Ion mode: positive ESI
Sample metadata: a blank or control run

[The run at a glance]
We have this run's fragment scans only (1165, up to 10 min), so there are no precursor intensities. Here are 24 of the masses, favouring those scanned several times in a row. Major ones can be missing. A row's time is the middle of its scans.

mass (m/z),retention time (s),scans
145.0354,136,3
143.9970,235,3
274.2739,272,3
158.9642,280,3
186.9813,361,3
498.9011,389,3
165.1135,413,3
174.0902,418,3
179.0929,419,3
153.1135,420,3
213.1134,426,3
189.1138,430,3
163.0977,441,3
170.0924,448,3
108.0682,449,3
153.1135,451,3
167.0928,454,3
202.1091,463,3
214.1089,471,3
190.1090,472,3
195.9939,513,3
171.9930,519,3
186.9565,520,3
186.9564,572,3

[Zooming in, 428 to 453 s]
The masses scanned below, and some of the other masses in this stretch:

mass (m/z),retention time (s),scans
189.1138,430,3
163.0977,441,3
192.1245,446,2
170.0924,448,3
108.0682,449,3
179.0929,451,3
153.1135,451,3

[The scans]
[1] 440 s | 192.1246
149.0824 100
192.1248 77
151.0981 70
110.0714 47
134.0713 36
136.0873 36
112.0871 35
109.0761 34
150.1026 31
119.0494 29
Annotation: The ion is C9H14N5+. Estimated probability 0.93.
Peak assignments: m/z 192.1248 C9H14N5+ precursor; m/z 151.0981 C7H11N4+ (C2H3N lost); m/z 150.1026 C8H12N3+ (CH2N2 lost); m/z 149.0824 C7H9N4+ (C2H5N lost); m/z 136.0873 C7H10N3+ (C2H4N2 lost); m/z 134.0713 C7H8N3+ (C2H6N2 lost); m/z 112.0871 C5H10N3+ (C4H4N2 lost); m/z 110.0714 C5H8N3+ (C4H6N2 lost); m/z 109.0761 C6H9N2+ (C3H5N3 lost)

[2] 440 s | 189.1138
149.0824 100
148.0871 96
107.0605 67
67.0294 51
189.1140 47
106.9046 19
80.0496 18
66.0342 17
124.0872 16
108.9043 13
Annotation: Ion formula probably C10H13N4+. Estimated probability 0.69.
Peak assignments: m/z 189.1140 C10H13N4+ precursor; m/z 149.0824 C7H9N4+ (C3H4 lost); m/z 148.0871 C8H10N3+ (C2H3N lost); m/z 124.0872 C6H10N3+ (C4H3N lost); m/z 107.0605 C6H7N2+ (C4H6N2 lost); m/z 80.0496 C5H6N+; m/z 67.0294 C3H3N2+; m/z 66.0342 C4H4N+

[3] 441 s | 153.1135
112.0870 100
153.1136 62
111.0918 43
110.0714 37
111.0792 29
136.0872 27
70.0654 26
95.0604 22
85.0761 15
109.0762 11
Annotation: The ion is C7H13N4+. Estimated probability 1.00.
Peak assignments: m/z 153.1136 C7H13N4+ precursor; m/z 136.0872 C7H10N3+ (NH3 lost); m/z 112.0870 C5H10N3+ (C2H3N lost); m/z 111.0918 C6H11N2+ (CH2N2 lost); m/z 110.0714 C5H8N3+ (C2H5N lost); m/z 109.0762 C6H9N2+ (CH4N2 lost); m/z 95.0604 C5H7N2+ (C2H6N2 lost); m/z 85.0761 C4H9N2+ (C3H4N2 lost); m/z 70.0654 C4H8N+ (C3H5N3 lost)

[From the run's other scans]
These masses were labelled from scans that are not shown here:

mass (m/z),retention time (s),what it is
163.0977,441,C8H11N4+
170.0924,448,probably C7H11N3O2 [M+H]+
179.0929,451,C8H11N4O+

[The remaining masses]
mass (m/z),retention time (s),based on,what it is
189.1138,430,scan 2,tentatively C10H13N4+
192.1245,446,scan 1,C9H14N5+
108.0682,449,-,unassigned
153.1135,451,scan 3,C7H13N4+